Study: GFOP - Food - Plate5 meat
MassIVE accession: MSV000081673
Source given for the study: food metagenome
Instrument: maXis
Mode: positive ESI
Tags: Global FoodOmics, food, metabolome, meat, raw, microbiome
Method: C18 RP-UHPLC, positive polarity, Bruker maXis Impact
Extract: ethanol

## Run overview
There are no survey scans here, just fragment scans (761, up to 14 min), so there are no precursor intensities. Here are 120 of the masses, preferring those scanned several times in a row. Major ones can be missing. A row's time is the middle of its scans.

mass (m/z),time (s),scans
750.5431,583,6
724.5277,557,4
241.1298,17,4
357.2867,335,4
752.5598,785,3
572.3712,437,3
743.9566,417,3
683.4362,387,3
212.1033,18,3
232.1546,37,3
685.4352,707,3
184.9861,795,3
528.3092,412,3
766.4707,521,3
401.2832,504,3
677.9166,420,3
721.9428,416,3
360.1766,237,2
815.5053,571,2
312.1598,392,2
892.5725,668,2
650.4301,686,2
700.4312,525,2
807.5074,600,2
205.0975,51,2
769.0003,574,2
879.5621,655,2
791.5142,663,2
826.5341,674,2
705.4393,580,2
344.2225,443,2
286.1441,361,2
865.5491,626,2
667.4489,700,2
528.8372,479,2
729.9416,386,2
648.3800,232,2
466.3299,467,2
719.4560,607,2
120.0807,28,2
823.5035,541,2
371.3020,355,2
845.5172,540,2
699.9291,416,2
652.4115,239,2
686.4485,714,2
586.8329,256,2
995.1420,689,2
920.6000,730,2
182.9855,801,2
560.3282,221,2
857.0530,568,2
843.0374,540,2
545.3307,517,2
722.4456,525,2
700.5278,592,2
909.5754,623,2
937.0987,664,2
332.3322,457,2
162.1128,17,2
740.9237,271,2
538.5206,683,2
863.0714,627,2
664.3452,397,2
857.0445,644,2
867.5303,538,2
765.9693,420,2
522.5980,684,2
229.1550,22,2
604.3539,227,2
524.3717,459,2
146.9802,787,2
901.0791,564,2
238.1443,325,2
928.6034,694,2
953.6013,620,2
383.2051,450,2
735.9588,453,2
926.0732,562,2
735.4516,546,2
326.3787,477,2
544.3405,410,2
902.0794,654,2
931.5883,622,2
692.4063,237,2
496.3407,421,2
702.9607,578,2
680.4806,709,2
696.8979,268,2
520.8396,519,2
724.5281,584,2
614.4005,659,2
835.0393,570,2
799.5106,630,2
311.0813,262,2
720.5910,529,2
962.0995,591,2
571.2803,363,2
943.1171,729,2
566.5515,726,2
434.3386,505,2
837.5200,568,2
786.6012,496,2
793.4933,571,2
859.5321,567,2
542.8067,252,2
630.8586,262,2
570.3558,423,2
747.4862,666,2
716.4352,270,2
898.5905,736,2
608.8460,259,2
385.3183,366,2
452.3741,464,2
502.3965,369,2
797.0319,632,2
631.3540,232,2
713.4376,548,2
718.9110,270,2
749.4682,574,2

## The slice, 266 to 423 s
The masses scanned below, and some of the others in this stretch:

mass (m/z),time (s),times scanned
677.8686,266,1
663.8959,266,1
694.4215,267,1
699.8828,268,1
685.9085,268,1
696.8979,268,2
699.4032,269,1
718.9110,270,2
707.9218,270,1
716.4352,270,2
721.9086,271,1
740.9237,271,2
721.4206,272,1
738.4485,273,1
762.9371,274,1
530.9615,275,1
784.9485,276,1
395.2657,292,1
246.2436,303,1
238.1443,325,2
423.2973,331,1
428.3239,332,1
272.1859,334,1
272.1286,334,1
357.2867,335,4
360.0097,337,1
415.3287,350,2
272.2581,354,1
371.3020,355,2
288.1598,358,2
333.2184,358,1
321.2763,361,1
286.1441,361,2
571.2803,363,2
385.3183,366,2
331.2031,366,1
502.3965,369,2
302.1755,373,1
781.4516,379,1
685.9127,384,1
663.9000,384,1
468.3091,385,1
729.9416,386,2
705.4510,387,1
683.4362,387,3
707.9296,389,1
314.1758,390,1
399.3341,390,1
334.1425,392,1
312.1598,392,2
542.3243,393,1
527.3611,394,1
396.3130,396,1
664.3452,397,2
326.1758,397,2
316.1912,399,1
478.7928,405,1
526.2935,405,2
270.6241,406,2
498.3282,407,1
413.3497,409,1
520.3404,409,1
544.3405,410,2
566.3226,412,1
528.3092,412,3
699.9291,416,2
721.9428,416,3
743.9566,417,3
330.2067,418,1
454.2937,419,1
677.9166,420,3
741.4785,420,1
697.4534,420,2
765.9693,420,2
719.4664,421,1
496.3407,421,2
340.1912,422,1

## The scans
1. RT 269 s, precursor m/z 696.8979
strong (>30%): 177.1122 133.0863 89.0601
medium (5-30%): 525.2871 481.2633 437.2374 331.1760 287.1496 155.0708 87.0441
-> Small ions: 155.0708 C8H11O3+, 89.0601 C4H9O2+, 87.0441 C4H7O2+.

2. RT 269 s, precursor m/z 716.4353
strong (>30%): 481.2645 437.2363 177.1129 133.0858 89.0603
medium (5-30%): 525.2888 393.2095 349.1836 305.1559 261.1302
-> Small ions: 89.0603 C4H9O2+.

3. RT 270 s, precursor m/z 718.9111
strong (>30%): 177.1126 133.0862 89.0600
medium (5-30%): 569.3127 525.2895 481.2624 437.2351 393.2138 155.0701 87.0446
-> Small ions: 89.0600 C4H9O2+, 87.0446 C4H7O2+.

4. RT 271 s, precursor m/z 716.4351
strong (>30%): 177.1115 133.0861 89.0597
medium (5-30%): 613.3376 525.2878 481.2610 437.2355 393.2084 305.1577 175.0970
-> Small ions: 89.0597 C4H9O2+.

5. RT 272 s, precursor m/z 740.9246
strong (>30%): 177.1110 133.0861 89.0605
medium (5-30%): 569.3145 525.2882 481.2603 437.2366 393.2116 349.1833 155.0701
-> Small ions: 89.0605 C4H9O2+.

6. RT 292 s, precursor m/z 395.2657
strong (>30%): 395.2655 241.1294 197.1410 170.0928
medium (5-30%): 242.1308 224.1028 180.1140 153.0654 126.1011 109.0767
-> [M+H]+ of C20H34N4O4; best candidate, uncertain: CCCCCCCCCC(=O)NCCC(=O)NC(Cc1cncn1C)C(=O)O. Estimated probability 0.63. Class: Carboxylic acids and derivatives.
Peaks: 109.0767 = C6H9N2+; 153.0654 = C7H9N2O2+; 170.0928 = C7H12N3O2+; 180.1140 = C9H14N3O+; 224.1028 = C10H14N3O3+; 241.1294 = C10H17N4O3+; 395.2655 = precursor
Possible structures for C20H34N4O4 [M+H]+ (probability): CCCCCCCCCC(=O)NCCC(=O)NC(Cc1cncn1C)C(=O)O 63%; something else 37%

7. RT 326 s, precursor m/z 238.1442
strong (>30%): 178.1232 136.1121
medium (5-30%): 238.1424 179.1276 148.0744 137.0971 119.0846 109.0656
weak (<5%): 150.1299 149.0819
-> Likely formula C13H19NO3 ([M+H]+, ion C13H20NO3+). This scan alone may not settle the call. Estimated probability 0.83.
Peaks: 109.0656 = C7H9O+; 136.1121 = C9H14N+; 137.0971 = C9H13O+; 178.1232 = C11H16NO+ (loss of C2H4O2); 238.1424 = precursor

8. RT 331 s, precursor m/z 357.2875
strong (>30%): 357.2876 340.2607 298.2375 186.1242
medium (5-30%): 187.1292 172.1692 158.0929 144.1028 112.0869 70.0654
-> Likely CCCCCCCCCC(=O)NC(CCCN=C(N)N)C(=O)OCC (C18H36N4O3, [M+H]+). Estimated probability 0.78. Class: Carboxylic acids and derivatives.
Peaks: 70.0654 = C4H8N+; 112.0869 = C5H10N3+; 144.1028 = C7H14NO2+; 158.0929 = C6H12N3O2+; 172.1692 = C10H22NO+ (piece *NC(=O)CCCCCCCCC); 186.1242 = C8H16N3O2+ (piece *C(CCCN=C(N)N)C(=O)OCC); 298.2375 = C17H32NO3+ (piece *CCCC(NC(=O)CCCCCCCCC)C(=O)OCC); 340.2607 = C18H34N3O3+ (loss of NH3); 357.2876 = precursor
Possible structures for C18H36N4O3 [M+H]+ (probability): CCCCCCCCCC(=O)NC(CCCN=C(N)N)C(=O)OCC 78%; something else 22%

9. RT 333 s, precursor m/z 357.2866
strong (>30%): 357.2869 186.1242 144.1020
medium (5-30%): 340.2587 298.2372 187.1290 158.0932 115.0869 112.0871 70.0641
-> Likely CCCCCCCCCC(=O)NC(CCCN=C(N)N)C(=O)OCC (C18H36N4O3, [M+H]+). Estimated probability 0.78.
Peaks: 112.0871 = C5H10N3+; 115.0869 = C5H11N2O+; 144.1020 = C7H14NO2+; 158.0932 = C6H12N3O2+; 186.1242 = C8H16N3O2+ (piece *C(CCCN=C(N)N)C(=O)OCC); 298.2372 = C17H32NO3+ (piece *CCCC(NC(=O)CCCCCCCCC)C(=O)OCC); 340.2587 = C18H34N3O3+ (loss of NH3); 357.2869 = precursor
Possible structures for C18H36N4O3 [M+H]+ (probability): CCCCCCCCCC(=O)NC(CCCN=C(N)N)C(=O)OCC 78%; something else 22%

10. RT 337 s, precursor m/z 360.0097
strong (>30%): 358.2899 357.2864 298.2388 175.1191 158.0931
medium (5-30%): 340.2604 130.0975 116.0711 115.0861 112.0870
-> Small ions: 130.0975 C5H12N3O+, 116.0711 C5H10NO2+, 115.0861 C5H11N2O+, 112.0870 C5H10N3+.

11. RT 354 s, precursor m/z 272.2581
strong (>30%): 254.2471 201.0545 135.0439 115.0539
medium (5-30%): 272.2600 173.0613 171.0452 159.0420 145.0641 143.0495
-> Neutral losses: H2O to 254.2471.

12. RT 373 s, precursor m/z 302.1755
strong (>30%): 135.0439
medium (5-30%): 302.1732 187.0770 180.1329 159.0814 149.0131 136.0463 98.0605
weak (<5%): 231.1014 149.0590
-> [M+H]+ of C18H23NO3; best candidate, uncertain: Piperamide-C7:1, O=C(CCCCC=Cc1ccc2c(c1)OCO2)N1CCCC1. Estimated probability 0.59.
Peaks: 98.0605 = C5H8NO+; 135.0439 = C8H7O2+; 149.0590 = C9H9O2+; 159.0814 = C11H11O+; 231.1014 = C14H15O3+ (loss of C4H9N); 302.1732 = precursor
Possible structures for C18H23NO3 [M+H]+ (probability): Piperamide-C7:1, O=C(CCCCC=Cc1ccc2c(c1)OCO2)N1CCCC1 59%; CC(=CCC(=O)N1CCCC1)CCc1ccc2c(c1)OCO2 (in silico) 3%; something else 38%

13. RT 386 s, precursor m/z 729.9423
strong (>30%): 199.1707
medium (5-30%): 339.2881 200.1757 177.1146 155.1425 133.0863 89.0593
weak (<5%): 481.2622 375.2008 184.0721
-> Small ions: 89.0593 C4H9O2+.

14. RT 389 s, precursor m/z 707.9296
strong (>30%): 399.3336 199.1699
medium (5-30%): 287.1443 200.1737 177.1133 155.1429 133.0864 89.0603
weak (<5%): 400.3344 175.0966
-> Small ions: 89.0603 C4H9O2+.

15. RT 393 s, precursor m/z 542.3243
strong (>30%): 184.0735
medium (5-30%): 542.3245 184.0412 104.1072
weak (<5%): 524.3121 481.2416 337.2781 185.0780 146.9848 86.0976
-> Probably LPC 20:5, C28H48NO7P, as [M+H]+. Estimated probability 0.82.
Peaks: 104.1072 = C5H14NO+; 184.0735 = C5H15NO4P+; 542.3245 = precursor

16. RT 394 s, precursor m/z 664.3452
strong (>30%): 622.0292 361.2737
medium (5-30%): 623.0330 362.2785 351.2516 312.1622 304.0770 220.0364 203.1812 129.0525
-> Ion formula C31H55NO12P+; adduct and structure open.

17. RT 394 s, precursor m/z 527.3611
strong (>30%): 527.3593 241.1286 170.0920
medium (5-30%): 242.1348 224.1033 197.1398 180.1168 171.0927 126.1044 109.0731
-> Likely formula C30H46N4O4 ([M+H]+, ion C30H47N4O4+). Estimated probability 0.92.
Peaks: 170.0920 = C7H12N3O2+; 197.1398 = C9H17N4O+; 224.1033 = C10H14N3O3+; 527.3593 = precursor
Possible structures for C30H46N4O4 [M+H]+ (probability): CCCCCC=CCC=CCC=CCC=CCCCC(=O)NCCC(=O)NC(Cc1cncn1C)C(=O)O (in silico) 19%; something else 81%

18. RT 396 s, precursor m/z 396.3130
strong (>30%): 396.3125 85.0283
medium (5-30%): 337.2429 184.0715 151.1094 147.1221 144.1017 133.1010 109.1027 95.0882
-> Small ions: 85.0283 C4H5O2+. Candidate ion formulas, none certain: C23H42NO4+ 0.26.

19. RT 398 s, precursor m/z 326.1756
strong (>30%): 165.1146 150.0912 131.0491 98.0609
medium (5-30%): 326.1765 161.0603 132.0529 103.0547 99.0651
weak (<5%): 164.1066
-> Likely O=C(C=CC=CCCC=Cc1ccc2c(c1)OCO2)N1CCCC1 (C20H23NO3, [M+H]+). Estimated probability 0.70.
Peaks: 98.0609 = C5H8NO+ (piece *C(=O)N1CCCC1); 103.0547 = C8H7+; 131.0491 = C9H7O+; 150.0912 = C9H12NO+ (piece *C=CC=CC(=O)N1CCCC1); 161.0603 = C10H9O2+ (piece *CC=Cc1ccc2c(c1)OCO2); 164.1066 = C10H14NO+ (piece *CC=CC=CC(=O)N1CCCC1); 165.1146 = C10H15NO+•; 326.1765 = precursor
Possible structures for C20H23NO3 [M+H]+ (probability): O=C(C=CC=CCCC=Cc1ccc2c(c1)OCO2)N1CCCC1 70%; something else 30%

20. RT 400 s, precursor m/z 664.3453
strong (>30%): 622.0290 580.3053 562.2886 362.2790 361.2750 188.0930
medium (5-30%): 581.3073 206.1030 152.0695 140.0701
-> Likely formula C31H54NO12P ([M+H]+, ion C31H55NO12P+).

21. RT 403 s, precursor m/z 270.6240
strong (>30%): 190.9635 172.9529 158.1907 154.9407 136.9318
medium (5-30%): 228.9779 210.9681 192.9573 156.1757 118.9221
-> Reads as inorganic or metal-containing ion. Estimated probability 0.80.

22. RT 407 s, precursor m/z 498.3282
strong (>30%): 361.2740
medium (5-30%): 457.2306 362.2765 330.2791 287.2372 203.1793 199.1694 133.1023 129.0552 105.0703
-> Small ions: 129.0552 C6H9O3+, 105.0703 C8H9+.

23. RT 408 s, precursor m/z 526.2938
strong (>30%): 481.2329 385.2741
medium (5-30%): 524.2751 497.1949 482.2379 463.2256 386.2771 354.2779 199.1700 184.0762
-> Ion formula probably C27H45NO7P+.

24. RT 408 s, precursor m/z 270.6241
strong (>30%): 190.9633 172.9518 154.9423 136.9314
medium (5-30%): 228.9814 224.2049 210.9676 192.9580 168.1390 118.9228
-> Reads as inorganic or metal-containing ion. Estimated probability 0.80.

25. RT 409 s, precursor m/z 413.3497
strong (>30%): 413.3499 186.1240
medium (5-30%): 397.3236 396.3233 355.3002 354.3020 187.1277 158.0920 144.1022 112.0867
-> Tentatively CCCCCCCCCCCCCC(=O)NC(CCCN=C(N)N)C(=O)OCC or a related isomer (C22H44N4O3, [M+H]+). Estimated probability 0.65. Class: Carboxylic acids and derivatives.
Peaks: 112.0867 = C5H10N3+; 144.1022 = C7H14NO2+; 158.0920 = C6H12N3O2+; 186.1240 = C8H16N3O2+; 354.3020 = C21H40NO3+ (loss of CH5N3); 396.3233 = C22H42N3O3+ (loss of NH3); 413.3499 = precursor

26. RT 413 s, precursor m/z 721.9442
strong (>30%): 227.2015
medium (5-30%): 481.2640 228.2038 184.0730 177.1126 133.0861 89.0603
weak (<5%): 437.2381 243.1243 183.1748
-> Small ions: 89.0603 C4H9O2+.

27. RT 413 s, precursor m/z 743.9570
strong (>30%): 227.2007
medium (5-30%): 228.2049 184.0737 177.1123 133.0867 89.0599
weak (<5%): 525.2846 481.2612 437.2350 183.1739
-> Small ions: 89.0599 C4H9O2+.

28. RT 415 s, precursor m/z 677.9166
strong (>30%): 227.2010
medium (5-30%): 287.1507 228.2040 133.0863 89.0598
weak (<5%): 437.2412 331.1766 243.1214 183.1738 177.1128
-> Small ions: 89.0598 C4H9O2+.

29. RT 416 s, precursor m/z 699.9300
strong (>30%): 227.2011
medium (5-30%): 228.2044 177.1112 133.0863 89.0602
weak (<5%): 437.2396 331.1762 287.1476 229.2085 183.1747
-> Small ions: 89.0602 C4H9O2+.

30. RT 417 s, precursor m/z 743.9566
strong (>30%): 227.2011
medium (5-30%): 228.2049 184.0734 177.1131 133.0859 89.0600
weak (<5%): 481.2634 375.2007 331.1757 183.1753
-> Small ions: 89.0600 C4H9O2+.

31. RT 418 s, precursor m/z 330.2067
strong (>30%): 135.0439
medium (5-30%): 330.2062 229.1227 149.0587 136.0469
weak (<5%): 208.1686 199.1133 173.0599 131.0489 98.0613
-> Candidate ion formulas, none certain: C20H28NO3+ 0.51. If right, neutral C20H27NO3, [M+H]+. Under C20H28NO3+: fragments: 229.1227 C15H17O2+, 135.0439 C8H7O2+.

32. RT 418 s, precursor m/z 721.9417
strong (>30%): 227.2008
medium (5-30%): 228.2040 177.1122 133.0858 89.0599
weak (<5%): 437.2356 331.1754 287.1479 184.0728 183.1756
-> Small ions: 89.0599 C4H9O2+.

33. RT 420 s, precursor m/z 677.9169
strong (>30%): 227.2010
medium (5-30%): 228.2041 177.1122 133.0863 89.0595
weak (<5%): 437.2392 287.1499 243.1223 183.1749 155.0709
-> Small ions: 89.0595 C4H9O2+.

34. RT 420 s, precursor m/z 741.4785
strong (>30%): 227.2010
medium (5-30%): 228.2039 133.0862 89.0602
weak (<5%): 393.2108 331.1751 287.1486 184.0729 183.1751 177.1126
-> Candidate ion formulas, none certain: C40H69O12+ 0.64. If right, neutral C40H68O12, [M+H]+. Under C40H69O12+: assigned product ions: 227.2010 C14H27O2+, 177.1126 C8H17O4+, 89.0602 C4H9O2+.

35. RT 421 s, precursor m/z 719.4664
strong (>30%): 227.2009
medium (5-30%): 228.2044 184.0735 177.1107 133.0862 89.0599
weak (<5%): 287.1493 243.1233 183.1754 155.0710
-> Small ions: 89.0599 C4H9O2+.

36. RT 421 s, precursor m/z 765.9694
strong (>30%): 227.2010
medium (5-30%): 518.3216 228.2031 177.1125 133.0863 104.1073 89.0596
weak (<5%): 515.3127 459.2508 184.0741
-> Small ions: 104.1073 C5H14NO+, 89.0596 C4H9O2+.

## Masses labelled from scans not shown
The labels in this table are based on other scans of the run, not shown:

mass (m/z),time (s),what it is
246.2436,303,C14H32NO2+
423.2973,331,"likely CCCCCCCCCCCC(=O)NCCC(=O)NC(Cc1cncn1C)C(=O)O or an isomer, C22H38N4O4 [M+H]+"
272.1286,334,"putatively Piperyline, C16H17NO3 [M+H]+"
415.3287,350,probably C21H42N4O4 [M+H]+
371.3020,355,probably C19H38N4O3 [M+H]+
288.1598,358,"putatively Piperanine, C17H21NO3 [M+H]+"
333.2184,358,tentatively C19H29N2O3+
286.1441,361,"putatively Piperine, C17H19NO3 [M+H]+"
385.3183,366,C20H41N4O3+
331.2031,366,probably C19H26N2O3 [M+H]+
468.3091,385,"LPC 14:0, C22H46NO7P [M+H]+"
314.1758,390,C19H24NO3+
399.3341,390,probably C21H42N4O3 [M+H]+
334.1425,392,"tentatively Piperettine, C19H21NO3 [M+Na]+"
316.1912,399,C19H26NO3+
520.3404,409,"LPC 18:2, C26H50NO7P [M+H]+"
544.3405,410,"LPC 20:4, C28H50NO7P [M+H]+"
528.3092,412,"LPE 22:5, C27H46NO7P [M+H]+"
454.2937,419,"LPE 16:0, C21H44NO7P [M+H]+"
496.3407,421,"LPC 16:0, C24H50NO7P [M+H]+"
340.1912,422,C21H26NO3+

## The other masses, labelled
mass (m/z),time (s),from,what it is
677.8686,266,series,"likely a PEG-type polymer or detergent, one of a series with steps of C2H4O"
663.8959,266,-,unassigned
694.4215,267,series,"likely a PEG-type polymer or detergent, one of a series with steps of C2H4O"
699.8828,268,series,"likely a PEG-type polymer or detergent, one of a series with steps of C2H4O"
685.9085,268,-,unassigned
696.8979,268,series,"likely a PEG-type polymer or detergent, one of a series with steps of C2H4O"
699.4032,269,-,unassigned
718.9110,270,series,"likely a PEG-type polymer or detergent, one of a series with steps of C2H4O"
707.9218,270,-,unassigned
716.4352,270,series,"likely a PEG-type polymer or detergent, one of a series with steps of C2H4O"
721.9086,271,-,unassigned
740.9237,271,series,"likely a PEG-type polymer or detergent, one of a series with steps of C2H4O"
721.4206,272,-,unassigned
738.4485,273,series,"likely a PEG-type polymer or detergent, one of a series with steps of C2H4O"
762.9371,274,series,"likely a PEG-type polymer or detergent, one of a series with steps of C2H4O"
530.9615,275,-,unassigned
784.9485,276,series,"likely a PEG-type polymer or detergent, one of a series with steps of C2H4O"
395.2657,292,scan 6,"tentatively CCCCCCCCCC(=O)NCCC(=O)NC(Cc1cncn1C)C(=O)O, C20H34N4O4 [M+H]+"
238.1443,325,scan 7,probably C13H19NO3 [M+H]+
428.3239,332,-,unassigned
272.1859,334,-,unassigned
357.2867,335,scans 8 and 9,"likely CCCCCCCCCC(=O)NC(CCCN=C(N)N)C(=O)OCC, C18H36N4O3 [M+H]+"
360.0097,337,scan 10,unassigned
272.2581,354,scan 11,unassigned
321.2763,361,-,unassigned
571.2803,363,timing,probably [2M+H]+ of the molecule that gives 286.1441 (putatively Piperine)
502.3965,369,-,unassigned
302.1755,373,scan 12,"tentatively Piperamide-C7:1, C18H23NO3 [M+H]+"
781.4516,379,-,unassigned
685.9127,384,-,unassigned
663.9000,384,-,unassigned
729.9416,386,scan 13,unassigned
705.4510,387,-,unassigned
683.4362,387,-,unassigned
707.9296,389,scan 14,unassigned
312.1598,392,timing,probably [M+H]+ of the molecule that gives 334.1425 (tentatively Piperettine)
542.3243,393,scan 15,"likely LPC 20:5, C28H48NO7P [M+H]+"
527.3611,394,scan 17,probably C30H46N4O4 [M+H]+
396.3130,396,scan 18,unassigned
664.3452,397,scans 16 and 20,probably C31H54NO12P [M+H]+
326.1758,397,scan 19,"likely O=C(C=CC=CCCC=Cc1ccc2c(c1)OCO2)N1CCCC1, C20H23NO3 [M+H]+"
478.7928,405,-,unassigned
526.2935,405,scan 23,tentatively C27H45NO7P+
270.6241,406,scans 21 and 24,probably an inorganic or metal-containing ion
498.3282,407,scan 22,unassigned
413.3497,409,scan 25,"tentatively CCCCCCCCCCCCCC(=O)NC(CCCN=C(N)N)C(=O)OCC or an isomer, C22H44N4O3 [M+H]+"
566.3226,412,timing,probably [M+Na]+ of the molecule that gives 544.3405 (LPC 20:4)
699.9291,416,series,"likely a PEG-type polymer or detergent, one of a series with steps of C2H4O"
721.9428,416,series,"likely a PEG-type polymer or detergent, one of a series with steps of C2H4O"
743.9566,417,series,"likely a PEG-type polymer or detergent, one of a series with steps of C2H4O"
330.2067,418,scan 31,unassigned
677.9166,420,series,"likely a PEG-type polymer or detergent, one of a series with steps of C2H4O"
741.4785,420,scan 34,unassigned
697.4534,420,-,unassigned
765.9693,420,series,"likely a PEG-type polymer or detergent, one of a series with steps of C2H4O"
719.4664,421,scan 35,unassigned

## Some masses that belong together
- At 361 s, 2 masses probably come from one molecule, putatively Piperine (C17H19NO3): 286.1441 [M+H]+ and 571.2803 [2M+H]+.
- At 392 s, 2 masses probably come from one molecule, tentatively Piperettine (C19H21NO3): 334.1425 [M+Na]+ and 312.1598 [M+H]+.
- At 410 s, 2 masses probably come from one molecule, LPC 20:4 (C28H50NO7P): 544.3405 [M+H]+ and 566.3226 [M+Na]+.